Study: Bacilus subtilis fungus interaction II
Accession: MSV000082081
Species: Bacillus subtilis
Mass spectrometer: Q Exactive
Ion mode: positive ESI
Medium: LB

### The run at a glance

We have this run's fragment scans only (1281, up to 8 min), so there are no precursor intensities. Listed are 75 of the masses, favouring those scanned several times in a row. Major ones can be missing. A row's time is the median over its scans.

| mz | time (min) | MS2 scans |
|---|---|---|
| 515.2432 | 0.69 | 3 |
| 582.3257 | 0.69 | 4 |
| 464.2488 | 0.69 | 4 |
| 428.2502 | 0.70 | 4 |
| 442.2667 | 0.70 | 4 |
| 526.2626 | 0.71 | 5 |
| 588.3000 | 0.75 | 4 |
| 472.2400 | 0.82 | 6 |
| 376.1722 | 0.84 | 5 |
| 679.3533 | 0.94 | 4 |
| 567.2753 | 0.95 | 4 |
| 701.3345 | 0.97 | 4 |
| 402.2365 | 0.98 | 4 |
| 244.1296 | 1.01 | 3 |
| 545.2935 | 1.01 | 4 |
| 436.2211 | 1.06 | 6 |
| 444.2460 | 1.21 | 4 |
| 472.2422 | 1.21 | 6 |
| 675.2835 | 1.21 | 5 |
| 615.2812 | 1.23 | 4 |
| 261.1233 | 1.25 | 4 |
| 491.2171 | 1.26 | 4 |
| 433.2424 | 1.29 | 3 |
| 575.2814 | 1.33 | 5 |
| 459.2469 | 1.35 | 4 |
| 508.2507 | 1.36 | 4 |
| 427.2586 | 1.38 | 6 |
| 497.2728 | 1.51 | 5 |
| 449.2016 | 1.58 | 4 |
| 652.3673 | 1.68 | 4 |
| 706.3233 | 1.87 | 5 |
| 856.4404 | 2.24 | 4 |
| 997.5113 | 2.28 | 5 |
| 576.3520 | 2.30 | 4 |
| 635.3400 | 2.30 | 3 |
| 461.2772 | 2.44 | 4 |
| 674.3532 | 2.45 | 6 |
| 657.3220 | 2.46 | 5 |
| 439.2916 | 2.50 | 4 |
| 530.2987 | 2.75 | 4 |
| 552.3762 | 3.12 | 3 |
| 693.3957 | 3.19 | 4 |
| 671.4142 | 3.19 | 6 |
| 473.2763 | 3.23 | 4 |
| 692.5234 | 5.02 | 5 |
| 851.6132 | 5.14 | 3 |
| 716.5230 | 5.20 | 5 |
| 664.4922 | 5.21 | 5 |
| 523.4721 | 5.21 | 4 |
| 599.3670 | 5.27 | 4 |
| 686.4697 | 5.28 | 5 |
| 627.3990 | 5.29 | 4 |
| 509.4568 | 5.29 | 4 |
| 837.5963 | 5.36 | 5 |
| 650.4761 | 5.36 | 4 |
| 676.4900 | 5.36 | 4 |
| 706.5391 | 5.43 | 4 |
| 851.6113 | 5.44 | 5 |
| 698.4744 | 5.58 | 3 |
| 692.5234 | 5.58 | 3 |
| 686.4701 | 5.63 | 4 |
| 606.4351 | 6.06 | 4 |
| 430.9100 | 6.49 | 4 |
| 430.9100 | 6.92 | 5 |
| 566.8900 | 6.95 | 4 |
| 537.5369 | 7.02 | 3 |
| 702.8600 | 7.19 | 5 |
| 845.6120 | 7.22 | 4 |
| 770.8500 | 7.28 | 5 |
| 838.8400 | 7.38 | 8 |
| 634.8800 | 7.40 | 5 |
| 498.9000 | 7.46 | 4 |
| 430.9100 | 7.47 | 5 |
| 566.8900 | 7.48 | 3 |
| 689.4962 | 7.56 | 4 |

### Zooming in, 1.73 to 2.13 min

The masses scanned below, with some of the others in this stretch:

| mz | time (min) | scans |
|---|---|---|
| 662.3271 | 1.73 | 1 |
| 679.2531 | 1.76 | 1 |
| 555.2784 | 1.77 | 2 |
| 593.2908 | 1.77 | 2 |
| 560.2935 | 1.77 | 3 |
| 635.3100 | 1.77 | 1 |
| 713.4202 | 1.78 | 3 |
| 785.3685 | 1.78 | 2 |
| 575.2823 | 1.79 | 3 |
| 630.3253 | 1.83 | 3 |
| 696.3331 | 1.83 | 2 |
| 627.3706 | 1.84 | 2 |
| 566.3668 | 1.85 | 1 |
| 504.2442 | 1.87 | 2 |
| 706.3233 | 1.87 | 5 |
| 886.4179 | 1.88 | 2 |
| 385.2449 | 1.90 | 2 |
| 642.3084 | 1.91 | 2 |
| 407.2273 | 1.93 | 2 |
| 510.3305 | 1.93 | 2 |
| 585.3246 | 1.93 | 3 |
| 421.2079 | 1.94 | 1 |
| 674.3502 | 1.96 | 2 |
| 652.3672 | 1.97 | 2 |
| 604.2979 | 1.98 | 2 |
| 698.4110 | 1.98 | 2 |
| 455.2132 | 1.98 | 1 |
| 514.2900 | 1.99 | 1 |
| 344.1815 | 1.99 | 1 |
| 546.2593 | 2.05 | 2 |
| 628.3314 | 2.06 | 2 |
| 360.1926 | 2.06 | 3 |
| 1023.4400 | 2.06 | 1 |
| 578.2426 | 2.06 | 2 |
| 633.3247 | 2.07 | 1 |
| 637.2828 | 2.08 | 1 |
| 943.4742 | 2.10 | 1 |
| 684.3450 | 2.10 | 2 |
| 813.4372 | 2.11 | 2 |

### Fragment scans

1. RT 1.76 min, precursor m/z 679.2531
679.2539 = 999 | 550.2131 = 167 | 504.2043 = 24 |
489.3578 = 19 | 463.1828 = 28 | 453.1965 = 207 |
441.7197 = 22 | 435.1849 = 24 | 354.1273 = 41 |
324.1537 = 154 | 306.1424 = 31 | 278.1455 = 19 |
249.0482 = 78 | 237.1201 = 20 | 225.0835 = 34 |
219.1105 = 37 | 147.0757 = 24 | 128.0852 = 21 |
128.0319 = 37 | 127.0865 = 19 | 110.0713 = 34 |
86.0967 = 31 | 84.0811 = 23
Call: Likely formula C27H40N6O13 ([M+Na]+, ion C27H40N6NaO13+).
Assigned peaks: 84.0811 C5H10N+ | 86.0967 C5H12N+ | 110.0713 C5H8N3+ | 127.0865 C6H11N2O+ | 128.0319 C3H7NNaO3+ | 147.0757 C5H11N2O3+ | 219.1105 C10H16N2NaO2+ | 225.0835 C5H13N4O6+ | 249.0482 C9H10N2NaO5+ | 278.1455 C9H20N5O5+ | 324.1537 C13H23N3NaO5+ | 550.2131 C22H33N5NaO10+ | 679.2539 C27H40N6NaO13+ precursor

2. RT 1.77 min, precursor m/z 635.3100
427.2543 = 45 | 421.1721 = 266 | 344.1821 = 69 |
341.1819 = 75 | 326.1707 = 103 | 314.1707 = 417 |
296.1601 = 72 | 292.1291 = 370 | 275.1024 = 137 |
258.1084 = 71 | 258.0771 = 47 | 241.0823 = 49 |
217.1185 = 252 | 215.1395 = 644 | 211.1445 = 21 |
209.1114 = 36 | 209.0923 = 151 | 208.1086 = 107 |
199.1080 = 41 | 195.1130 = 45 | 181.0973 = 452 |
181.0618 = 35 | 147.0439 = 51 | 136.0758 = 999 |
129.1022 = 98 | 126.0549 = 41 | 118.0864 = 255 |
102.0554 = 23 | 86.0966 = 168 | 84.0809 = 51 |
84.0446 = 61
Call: Small ions: 136.0758 C8H10NO+, 129.1022 C6H13N2O+, 118.0864 C5H12NO2+, 86.0966 C5H12N+, 84.0809 C5H10N+, 84.0446 C4H6NO+. Commonly read as 136.0758 (tyrosine immonium), 86.0966 (leucine or isoleucine immonium), though other structures fit. Formula: undetermined. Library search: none.

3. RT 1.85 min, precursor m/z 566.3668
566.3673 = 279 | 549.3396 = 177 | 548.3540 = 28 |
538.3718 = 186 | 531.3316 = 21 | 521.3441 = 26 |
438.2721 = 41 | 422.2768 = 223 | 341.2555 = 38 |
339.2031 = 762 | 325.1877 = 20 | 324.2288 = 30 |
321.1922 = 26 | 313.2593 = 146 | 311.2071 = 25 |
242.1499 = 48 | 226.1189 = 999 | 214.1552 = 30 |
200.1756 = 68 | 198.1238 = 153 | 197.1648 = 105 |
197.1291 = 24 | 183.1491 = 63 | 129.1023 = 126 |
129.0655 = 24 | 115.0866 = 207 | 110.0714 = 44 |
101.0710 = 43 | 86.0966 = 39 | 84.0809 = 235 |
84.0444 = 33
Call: Likely formula C27H47N7O6 ([M+H]+, ion C27H48N7O6+). Class: Carboxylic acids and derivatives.
Assigned peaks: 84.0809 C5H10N+ | 101.0710 C4H9N2O+ | 110.0714 C5H8N3+ | 115.0866 C5H11N2O+ | 129.1023 C6H13N2O+ | 183.1491 C10H19N2O+ | 197.1648 C11H21N2O+ | 198.1238 C9H16N3O2+ | 200.1756 C10H22N3O+ | 226.1189 C10H16N3O3+ | 242.1499 C11H20N3O3+ | 313.2593 C16H33N4O2+ | 339.2031 C16H27N4O4+ | 422.2768 C21H36N5O4+ | 438.2721 C21H36N5O5+ | 538.3718 C26H48N7O5+ loss of CO | 549.3396 C27H45N6O6+ loss of NH3 | 566.3673 C27H48N7O6+ precursor

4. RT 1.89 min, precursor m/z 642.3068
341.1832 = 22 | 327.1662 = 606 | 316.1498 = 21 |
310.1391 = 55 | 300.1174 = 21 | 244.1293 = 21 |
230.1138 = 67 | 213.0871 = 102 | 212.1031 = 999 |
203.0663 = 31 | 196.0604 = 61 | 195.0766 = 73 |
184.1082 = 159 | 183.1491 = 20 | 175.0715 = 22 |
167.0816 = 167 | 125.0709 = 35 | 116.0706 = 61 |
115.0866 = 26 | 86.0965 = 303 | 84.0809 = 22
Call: Ion formula C27H44N7O11+; adduct and structure open. Class: Polypeptides.
Assigned peaks: 86.0965 C5H12N+ | 116.0706 C5H10NO2+ | 167.0816 C8H11N2O2+ | 184.1082 C8H14N3O2+ | 195.0766 C9H11N2O3+ | 196.0604 C9H10NO4+ | 212.1031 C9H14N3O3+ | 213.0871 C9H13N2O4+ | 230.1138 C9H16N3O4+ | 310.1391 C14H20N3O5+

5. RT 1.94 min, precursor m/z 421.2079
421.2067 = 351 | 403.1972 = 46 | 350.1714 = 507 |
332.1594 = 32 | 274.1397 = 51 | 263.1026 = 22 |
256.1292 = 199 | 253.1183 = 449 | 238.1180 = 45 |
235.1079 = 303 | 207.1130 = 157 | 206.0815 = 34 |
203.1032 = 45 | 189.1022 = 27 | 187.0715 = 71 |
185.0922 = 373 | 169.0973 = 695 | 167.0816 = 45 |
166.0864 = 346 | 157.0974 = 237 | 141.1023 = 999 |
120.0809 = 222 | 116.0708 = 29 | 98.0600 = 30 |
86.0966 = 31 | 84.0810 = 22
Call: Likely formula C20H28N4O6 ([M+H]+, ion C20H29N4O6+).
Chance of each structure for C20H28N4O6 [M+H]+: 0.22 CC(N)C(=O)N1CCCC1C(=O)NC(CO)C(=O)NC(Cc1ccccc1)C(=O)O (in silico) | 0.78 something else
Assigned peaks: 120.0809 C8H10N+ | 141.1023 C7H13N2O+ | 157.0974 C7H13N2O2+ | 166.0864 C9H12NO2+ | 167.0816 C8H11N2O2+ | 169.0973 C8H13N2O2+ | 185.0922 C8H13N2O3+ | 187.0715 C7H11N2O4+ | 203.1032 C8H15N2O4+ | 207.1130 C11H15N2O2+ | 235.1079 C12H15N2O3+ | 238.1180 C11H16N3O3+ | 253.1183 C12H17N2O4+ | 256.1292 C11H18N3O4+ | 274.1397 C11H20N3O5+ | 350.1714 C17H24N3O5+ loss of C3H5NO | 403.1972 C20H27N4O5+ loss of H2O | 421.2067 C20H29N4O6+ precursor

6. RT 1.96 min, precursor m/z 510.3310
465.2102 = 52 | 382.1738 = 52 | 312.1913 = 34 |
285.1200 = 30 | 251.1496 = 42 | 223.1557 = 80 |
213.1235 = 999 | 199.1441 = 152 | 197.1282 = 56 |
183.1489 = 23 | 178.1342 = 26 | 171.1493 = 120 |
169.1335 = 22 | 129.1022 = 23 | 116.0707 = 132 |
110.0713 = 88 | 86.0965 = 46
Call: Likely formula C25H43N5O6 ([M+H]+, ion C25H44N5O6+). Class: Polypeptides.
Chance of each structure for C25H43N5O6 [M+H]+: 0.49 CC(C)C(N)C(=O)NC(C(=O)NC(C(=O)N1CCCC1C(=O)N1CCCC1C(=O)O)C(C)C)C(C)C | 0.03 CC(C)C(N)C(=O)NC(C(=O)N1CCCC1C(=O)NC(C(=O)N1CCCC1C(=O)O)C(C)C)C(C)C | 0.48 something else
Assigned peaks: 86.0965 C5H12N+ | 110.0713 C5H8N3+ | 116.0707 C5H10NO2+ | 171.1493 C9H19N2O+ | 197.1282 C10H17N2O2+ | 199.1441 C10H19N2O2+ | 213.1235 C10H17N2O3+ | 223.1557 C11H19N4O+ | 382.1738 C16H24N5O6+

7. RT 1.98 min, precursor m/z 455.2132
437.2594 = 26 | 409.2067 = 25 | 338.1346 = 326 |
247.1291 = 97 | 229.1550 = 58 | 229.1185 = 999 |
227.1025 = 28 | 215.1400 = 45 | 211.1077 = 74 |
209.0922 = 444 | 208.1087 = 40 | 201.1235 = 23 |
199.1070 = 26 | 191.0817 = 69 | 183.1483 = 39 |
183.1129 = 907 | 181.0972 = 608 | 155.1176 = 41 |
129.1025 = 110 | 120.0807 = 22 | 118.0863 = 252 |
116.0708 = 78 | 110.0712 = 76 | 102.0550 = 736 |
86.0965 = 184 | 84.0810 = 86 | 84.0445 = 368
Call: Ion formula C20H31N4O8+; adduct and structure open.
Assigned peaks: 84.0445 C4H6NO+ | 84.0810 C5H10N+ | 86.0965 C5H12N+ | 102.0550 C4H8NO2+ | 110.0712 C5H8N3+ | 116.0708 C5H10NO2+ | 118.0863 C5H12NO2+ | 129.1025 C6H13N2O+ | 155.1176 C8H15N2O+ | 181.0972 C9H13N2O2+ | 183.1129 C9H15N2O2+ | 191.0817 C10H11N2O2+ | 209.0922 C10H13N2O3+ | 211.1077 C10H15N2O3+ | 215.1400 C10H19N2O3+ | 229.1185 C10H17N2O4+ | 229.1550 C11H21N2O3+ | 247.1291 C10H19N2O5+ | 338.1346 C15H20N3O6+

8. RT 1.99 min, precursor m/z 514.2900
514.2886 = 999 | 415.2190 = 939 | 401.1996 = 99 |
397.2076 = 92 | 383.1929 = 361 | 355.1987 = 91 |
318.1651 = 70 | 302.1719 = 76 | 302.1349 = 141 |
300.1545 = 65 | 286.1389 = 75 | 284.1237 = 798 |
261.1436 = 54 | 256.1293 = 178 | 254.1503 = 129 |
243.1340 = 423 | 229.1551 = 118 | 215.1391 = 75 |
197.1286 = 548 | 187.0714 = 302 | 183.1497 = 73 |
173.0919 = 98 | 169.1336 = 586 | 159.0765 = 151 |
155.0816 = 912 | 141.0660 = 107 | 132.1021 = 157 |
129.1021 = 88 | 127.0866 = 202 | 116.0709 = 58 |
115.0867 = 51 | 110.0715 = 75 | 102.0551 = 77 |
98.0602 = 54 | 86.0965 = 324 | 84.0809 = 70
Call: Likely formula C23H39N5O8 ([M+H]+, ion C23H40N5O8+).
Assigned peaks: 84.0809 C5H10N+ | 86.0965 C5H12N+ | 98.0602 C5H8NO+ | 102.0551 C4H8NO2+ | 110.0715 C5H8N3+ | 115.0867 C5H11N2O+ | 116.0709 C5H10NO2+ | 127.0866 C6H11N2O+ | 129.1021 C6H13N2O+ | 132.1021 C6H14NO2+ | 141.0660 C6H9N2O2+ | 155.0816 C7H11N2O2+ | 159.0765 C6H11N2O3+ | 169.1336 C9H17N2O+ | 173.0919 C7H13N2O3+ | 183.1497 C10H19N2O+ | 187.0714 C7H11N2O4+ | 197.1286 C10H17N2O2+ | 215.1391 C10H19N2O3+ | 229.1551 C11H21N2O3+ | 243.1340 C11H19N2O4+ | 254.1503 C12H20N3O3+ | 256.1293 C11H18N3O4+ | 284.1237 C12H18N3O5+ | 286.1389 C12H20N3O5+ | 300.1545 C13H22N3O5+ | 302.1349 C12H20N3O6+ | 302.1719 C13H24N3O5+ | 318.1651 C13H24N3O6+ | 355.1987 C16H27N4O5+ | 383.1929 C17H27N4O6+ | 397.2076 C18H29N4O6+ | 415.2190 C18H31N4O7+ loss of C5H9NO | 514.2886 C23H40N5O8+ precursor

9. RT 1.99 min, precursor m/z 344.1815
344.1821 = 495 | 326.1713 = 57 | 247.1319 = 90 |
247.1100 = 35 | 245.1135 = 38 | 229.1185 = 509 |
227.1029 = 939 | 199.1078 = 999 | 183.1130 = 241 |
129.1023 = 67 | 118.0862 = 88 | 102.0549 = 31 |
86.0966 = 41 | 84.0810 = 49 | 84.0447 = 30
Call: Ion formula C15H26N3O6+; adduct and structure open. Class: Carboxylic acids and derivatives.
Assigned peaks: 84.0810 C5H10N+ | 86.0966 C5H12N+ | 118.0862 C5H12NO2+ | 129.1023 C6H13N2O+ | 183.1130 C9H15N2O2+ | 199.1078 C9H15N2O3+ | 227.1029 C10H15N2O4+ | 229.1185 C10H17N2O4+ | 326.1713 C15H24N3O5+ loss of H2O | 344.1821 C15H26N3O6+ precursor

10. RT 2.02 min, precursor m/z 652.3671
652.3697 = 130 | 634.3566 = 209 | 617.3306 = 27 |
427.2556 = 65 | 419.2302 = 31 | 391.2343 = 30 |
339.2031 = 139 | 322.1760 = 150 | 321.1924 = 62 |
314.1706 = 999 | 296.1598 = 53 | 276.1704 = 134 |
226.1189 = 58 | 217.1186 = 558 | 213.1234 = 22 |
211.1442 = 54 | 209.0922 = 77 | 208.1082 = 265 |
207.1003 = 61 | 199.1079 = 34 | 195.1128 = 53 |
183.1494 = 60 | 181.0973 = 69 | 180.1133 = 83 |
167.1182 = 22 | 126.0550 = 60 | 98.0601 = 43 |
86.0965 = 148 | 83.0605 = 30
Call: Likely formula C30H49N7O9 ([M+H]+, ion C30H50N7O9+). Class: Polypeptides.
Chance of each structure for C30H49N7O9 [M+H]+: 0.16 CC(C)CC(NC(=O)C1CCCN1C(=O)C(N)CCC(N)=O)C(=O)N1CCCC1C(=O)N1CCCC1C(=O)NC(C(=O)O)C(C)O (in silico) | 0.84 something else
Assigned peaks: 86.0965 C5H12N+ | 98.0601 C5H8NO+ | 126.0550 C6H8NO2+ | 180.1133 C9H14N3O+ | 181.0973 C9H13N2O2+ | 183.1494 C10H19N2O+ | 195.1128 C10H15N2O2+ | 208.1082 C10H14N3O2+ | 209.0922 C10H13N2O3+ | 211.1442 C11H19N2O2+ | 217.1186 C9H17N2O4+ | 226.1189 C10H16N3O3+ | 276.1704 C15H22N3O2+ | 296.1598 C14H22N3O4+ | 314.1706 C14H24N3O5+ | 322.1760 C16H24N3O4+ | 427.2556 C20H35N4O6+ | 634.3566 C30H48N7O8+ loss of H2O | 652.3697 C30H50N7O9+ precursor

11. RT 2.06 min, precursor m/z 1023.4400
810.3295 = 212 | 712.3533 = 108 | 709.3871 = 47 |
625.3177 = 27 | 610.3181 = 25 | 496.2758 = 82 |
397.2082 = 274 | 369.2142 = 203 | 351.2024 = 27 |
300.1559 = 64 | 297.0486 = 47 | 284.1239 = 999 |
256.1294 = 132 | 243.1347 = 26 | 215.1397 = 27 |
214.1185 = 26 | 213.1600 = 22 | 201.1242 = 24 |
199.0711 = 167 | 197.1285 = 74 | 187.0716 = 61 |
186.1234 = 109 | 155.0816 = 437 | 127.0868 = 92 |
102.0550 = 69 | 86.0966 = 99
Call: Small ions: 155.0816 C7H11N2O2+, 127.0868 C6H11N2O+, 102.0550 C4H8NO2+, 86.0966 C5H12N+. Formula: undetermined. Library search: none.

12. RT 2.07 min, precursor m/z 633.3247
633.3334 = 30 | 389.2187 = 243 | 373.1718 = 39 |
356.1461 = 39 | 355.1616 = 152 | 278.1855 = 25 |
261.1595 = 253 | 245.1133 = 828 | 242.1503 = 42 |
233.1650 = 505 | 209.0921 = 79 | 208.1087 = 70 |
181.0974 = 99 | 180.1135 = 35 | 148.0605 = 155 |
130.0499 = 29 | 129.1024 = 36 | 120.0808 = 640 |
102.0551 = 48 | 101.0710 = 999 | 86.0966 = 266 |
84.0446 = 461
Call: Likely formula C30H44N6O9 ([M+H]+, ion C30H45N6O9+). Class: Polypeptides.
Chance of each structure for C30H44N6O9 [M+H]+: 0.19 CC(C)CC(NC(=O)C(N)Cc1ccccc1)C(=O)NC(CCC(N)=O)C(=O)N1CCCC1C(=O)NC(CCC(=O)O)C(=O)O (in silico) | 0.81 something else
Assigned peaks: 84.0446 C4H6NO+ | 86.0966 C5H12N+ | 101.0710 C4H9N2O+ | 102.0551 C4H8NO2+ | 120.0808 C8H10N+ | 148.0605 C5H10NO4+ | 181.0974 C9H13N2O2+ | 208.1087 C10H14N3O2+ | 209.0921 C10H13N2O3+ | 233.1650 C14H21N2O+ | 242.1503 C11H20N3O3+ | 245.1133 C10H17N2O5+ | 261.1595 C15H21N2O2+ | 355.1616 C15H23N4O6+

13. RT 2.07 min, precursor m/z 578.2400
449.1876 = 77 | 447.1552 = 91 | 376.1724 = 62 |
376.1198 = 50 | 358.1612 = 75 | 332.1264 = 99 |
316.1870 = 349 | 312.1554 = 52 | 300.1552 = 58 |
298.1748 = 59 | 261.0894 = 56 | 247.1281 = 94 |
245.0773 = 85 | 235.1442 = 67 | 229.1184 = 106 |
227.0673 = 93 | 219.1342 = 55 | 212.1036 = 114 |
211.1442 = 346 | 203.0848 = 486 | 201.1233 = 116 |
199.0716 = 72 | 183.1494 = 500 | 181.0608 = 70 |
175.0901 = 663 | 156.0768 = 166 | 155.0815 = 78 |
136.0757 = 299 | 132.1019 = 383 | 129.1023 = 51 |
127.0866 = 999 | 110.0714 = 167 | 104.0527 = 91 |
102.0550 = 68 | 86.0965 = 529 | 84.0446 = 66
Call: Small ions: 156.0768 C6H10N3O2+, 155.0815 C7H11N2O2+, 136.0757 C8H10NO+, 132.1019 C6H14NO2+, 129.1023 C6H13N2O+, 127.0866 C6H11N2O+, 110.0714 C5H8N3+, 102.0550 C4H8NO2+, 86.0965 C5H12N+, 84.0446 C4H6NO+. Commonly read as 136.0757 (tyrosine immonium), 110.0714 (histidine immonium), 86.0965 (leucine or isoleucine immonium), though other structures fit. Formula: undetermined. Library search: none.

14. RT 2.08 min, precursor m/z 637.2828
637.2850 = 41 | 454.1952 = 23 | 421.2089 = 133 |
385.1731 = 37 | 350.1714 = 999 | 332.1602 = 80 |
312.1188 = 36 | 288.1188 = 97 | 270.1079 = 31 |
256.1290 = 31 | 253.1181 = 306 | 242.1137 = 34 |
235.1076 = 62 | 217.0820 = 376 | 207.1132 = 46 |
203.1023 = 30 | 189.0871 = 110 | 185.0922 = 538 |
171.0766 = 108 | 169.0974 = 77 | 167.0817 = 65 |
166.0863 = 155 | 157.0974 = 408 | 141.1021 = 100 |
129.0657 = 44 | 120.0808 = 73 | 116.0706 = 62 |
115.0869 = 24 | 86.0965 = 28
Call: Likely formula C28H40N6O11 ([M+H]+, ion C28H41N6O11+). Class: Polypeptides.
Chance of each structure for C28H40N6O11 [M+H]+: 0.10 CC(NC(=O)C(CC(=O)O)NC(=O)C(N)C(C)O)C(=O)N1CCCC1C(=O)NC(CO)C(=O)NC(Cc1ccccc1)C(=O)O (in silico) | 0.90 something else
Assigned peaks: 116.0706 C5H10NO2+ | 120.0808 C8H10N+ | 129.0657 C5H9N2O2+ | 141.1021 C7H13N2O+ | 157.0974 C7H13N2O2+ | 166.0863 C9H12NO2+ | 167.0817 C8H11N2O2+ | 169.0974 C8H13N2O2+ | 171.0766 C7H11N2O3+ | 185.0922 C8H13N2O3+ | 189.0871 C7H13N2O4+ | 207.1132 C11H15N2O2+ | 217.0820 C8H13N2O5+ | 235.1076 C12H15N2O3+ | 253.1181 C12H17N2O4+ | 288.1188 C11H18N3O6+ | 332.1602 C17H22N3O4+ | 350.1714 C17H24N3O5+ | 637.2850 C28H41N6O11+ precursor

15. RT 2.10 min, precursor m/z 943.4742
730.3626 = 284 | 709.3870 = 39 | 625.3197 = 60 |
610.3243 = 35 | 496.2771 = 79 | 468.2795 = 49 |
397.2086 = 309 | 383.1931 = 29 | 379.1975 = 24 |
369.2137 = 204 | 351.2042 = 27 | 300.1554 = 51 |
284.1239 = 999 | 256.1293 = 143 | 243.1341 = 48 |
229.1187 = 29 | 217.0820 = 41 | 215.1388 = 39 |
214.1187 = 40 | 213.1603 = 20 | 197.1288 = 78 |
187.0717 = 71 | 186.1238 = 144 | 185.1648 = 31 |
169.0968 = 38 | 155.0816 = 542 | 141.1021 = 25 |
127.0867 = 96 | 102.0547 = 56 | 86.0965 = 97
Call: Likely formula C20H33N5O8 ([2M+H]+, ion C40H67N10O16+). Class: Carboxylic acids and derivatives. Another ion of the same compound would help confirm this.
Assigned peaks: 86.0965 C5H12N+ | 102.0547 C4H8NO2+ | 127.0867 C6H11N2O+ | 155.0816 C7H11N2O2+ | 186.1238 C8H16N3O2+ | 187.0717 C7H11N2O4+ | 197.1288 C10H17N2O2+ | 217.0820 C8H13N2O5+ | 243.1341 C11H19N2O4+ | 256.1293 C11H18N3O4+ | 284.1239 C12H18N3O5+ | 300.1554 C13H22N3O5+

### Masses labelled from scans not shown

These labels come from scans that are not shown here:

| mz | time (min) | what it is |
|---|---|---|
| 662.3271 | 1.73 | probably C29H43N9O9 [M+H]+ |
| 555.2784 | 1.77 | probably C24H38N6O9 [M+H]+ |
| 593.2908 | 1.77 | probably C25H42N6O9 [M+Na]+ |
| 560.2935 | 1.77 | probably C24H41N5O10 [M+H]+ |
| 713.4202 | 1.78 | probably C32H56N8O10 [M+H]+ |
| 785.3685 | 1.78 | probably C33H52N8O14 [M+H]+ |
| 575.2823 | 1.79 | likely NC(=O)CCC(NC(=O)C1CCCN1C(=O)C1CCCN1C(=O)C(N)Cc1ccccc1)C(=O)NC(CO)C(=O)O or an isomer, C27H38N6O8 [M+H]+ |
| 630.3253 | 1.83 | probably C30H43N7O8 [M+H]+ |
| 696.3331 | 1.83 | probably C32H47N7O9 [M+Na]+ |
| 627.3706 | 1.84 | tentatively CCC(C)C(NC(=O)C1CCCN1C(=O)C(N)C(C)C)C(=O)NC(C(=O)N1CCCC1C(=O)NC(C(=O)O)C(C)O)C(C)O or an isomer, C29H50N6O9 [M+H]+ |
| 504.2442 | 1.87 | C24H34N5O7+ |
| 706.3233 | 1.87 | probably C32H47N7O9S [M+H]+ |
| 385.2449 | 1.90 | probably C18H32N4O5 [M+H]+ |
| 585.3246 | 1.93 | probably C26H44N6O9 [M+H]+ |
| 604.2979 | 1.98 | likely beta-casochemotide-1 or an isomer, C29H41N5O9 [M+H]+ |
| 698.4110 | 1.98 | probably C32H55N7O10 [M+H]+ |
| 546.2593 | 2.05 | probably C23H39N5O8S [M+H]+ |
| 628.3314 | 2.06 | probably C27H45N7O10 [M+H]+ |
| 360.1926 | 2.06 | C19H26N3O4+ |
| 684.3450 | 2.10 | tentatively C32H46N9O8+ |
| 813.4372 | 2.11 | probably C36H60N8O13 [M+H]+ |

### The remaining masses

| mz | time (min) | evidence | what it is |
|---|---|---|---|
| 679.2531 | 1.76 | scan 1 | probably C27H40N6O13 [M+Na]+ |
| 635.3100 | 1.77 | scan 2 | no label |
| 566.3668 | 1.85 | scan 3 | probably C27H47N7O6 [M+H]+ |
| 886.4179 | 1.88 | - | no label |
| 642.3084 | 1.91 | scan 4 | C27H44N7O11+ |
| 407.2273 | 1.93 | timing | probably [M+Na]+ of the molecule that gives 385.2449 (C18H32N4O5) |
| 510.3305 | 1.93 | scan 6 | probably C25H43N5O6 [M+H]+ |
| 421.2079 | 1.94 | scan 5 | probably C20H28N4O6 [M+H]+ |
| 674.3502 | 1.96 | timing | probably [M+Na]+ of the molecule that gives 652.3672 (C30H49N7O9) |
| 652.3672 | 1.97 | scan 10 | probably C30H49N7O9 [M+H]+ |
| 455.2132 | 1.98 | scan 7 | C20H31N4O8+ |
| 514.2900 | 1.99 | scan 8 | probably C23H39N5O8 [M+H]+ |
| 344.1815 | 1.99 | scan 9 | C15H26N3O6+ |
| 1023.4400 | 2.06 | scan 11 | no label |
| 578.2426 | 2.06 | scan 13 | no label |
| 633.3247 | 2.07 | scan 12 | probably C30H44N6O9 [M+H]+ |
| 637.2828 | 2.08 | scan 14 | probably C28H40N6O11 [M+H]+ |
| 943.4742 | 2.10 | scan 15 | probably C20H33N5O8 [2M+H]+ |

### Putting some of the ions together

- At 1.90 min, 2 masses probably come from one molecule, C18H32N4O5: 385.2449 [M+H]+ and 407.2273 [M+Na]+.
- At 1.97 min, 2 masses probably come from one molecule, C30H49N7O9: 652.3672 [M+H]+ and 674.3502 [M+Na]+.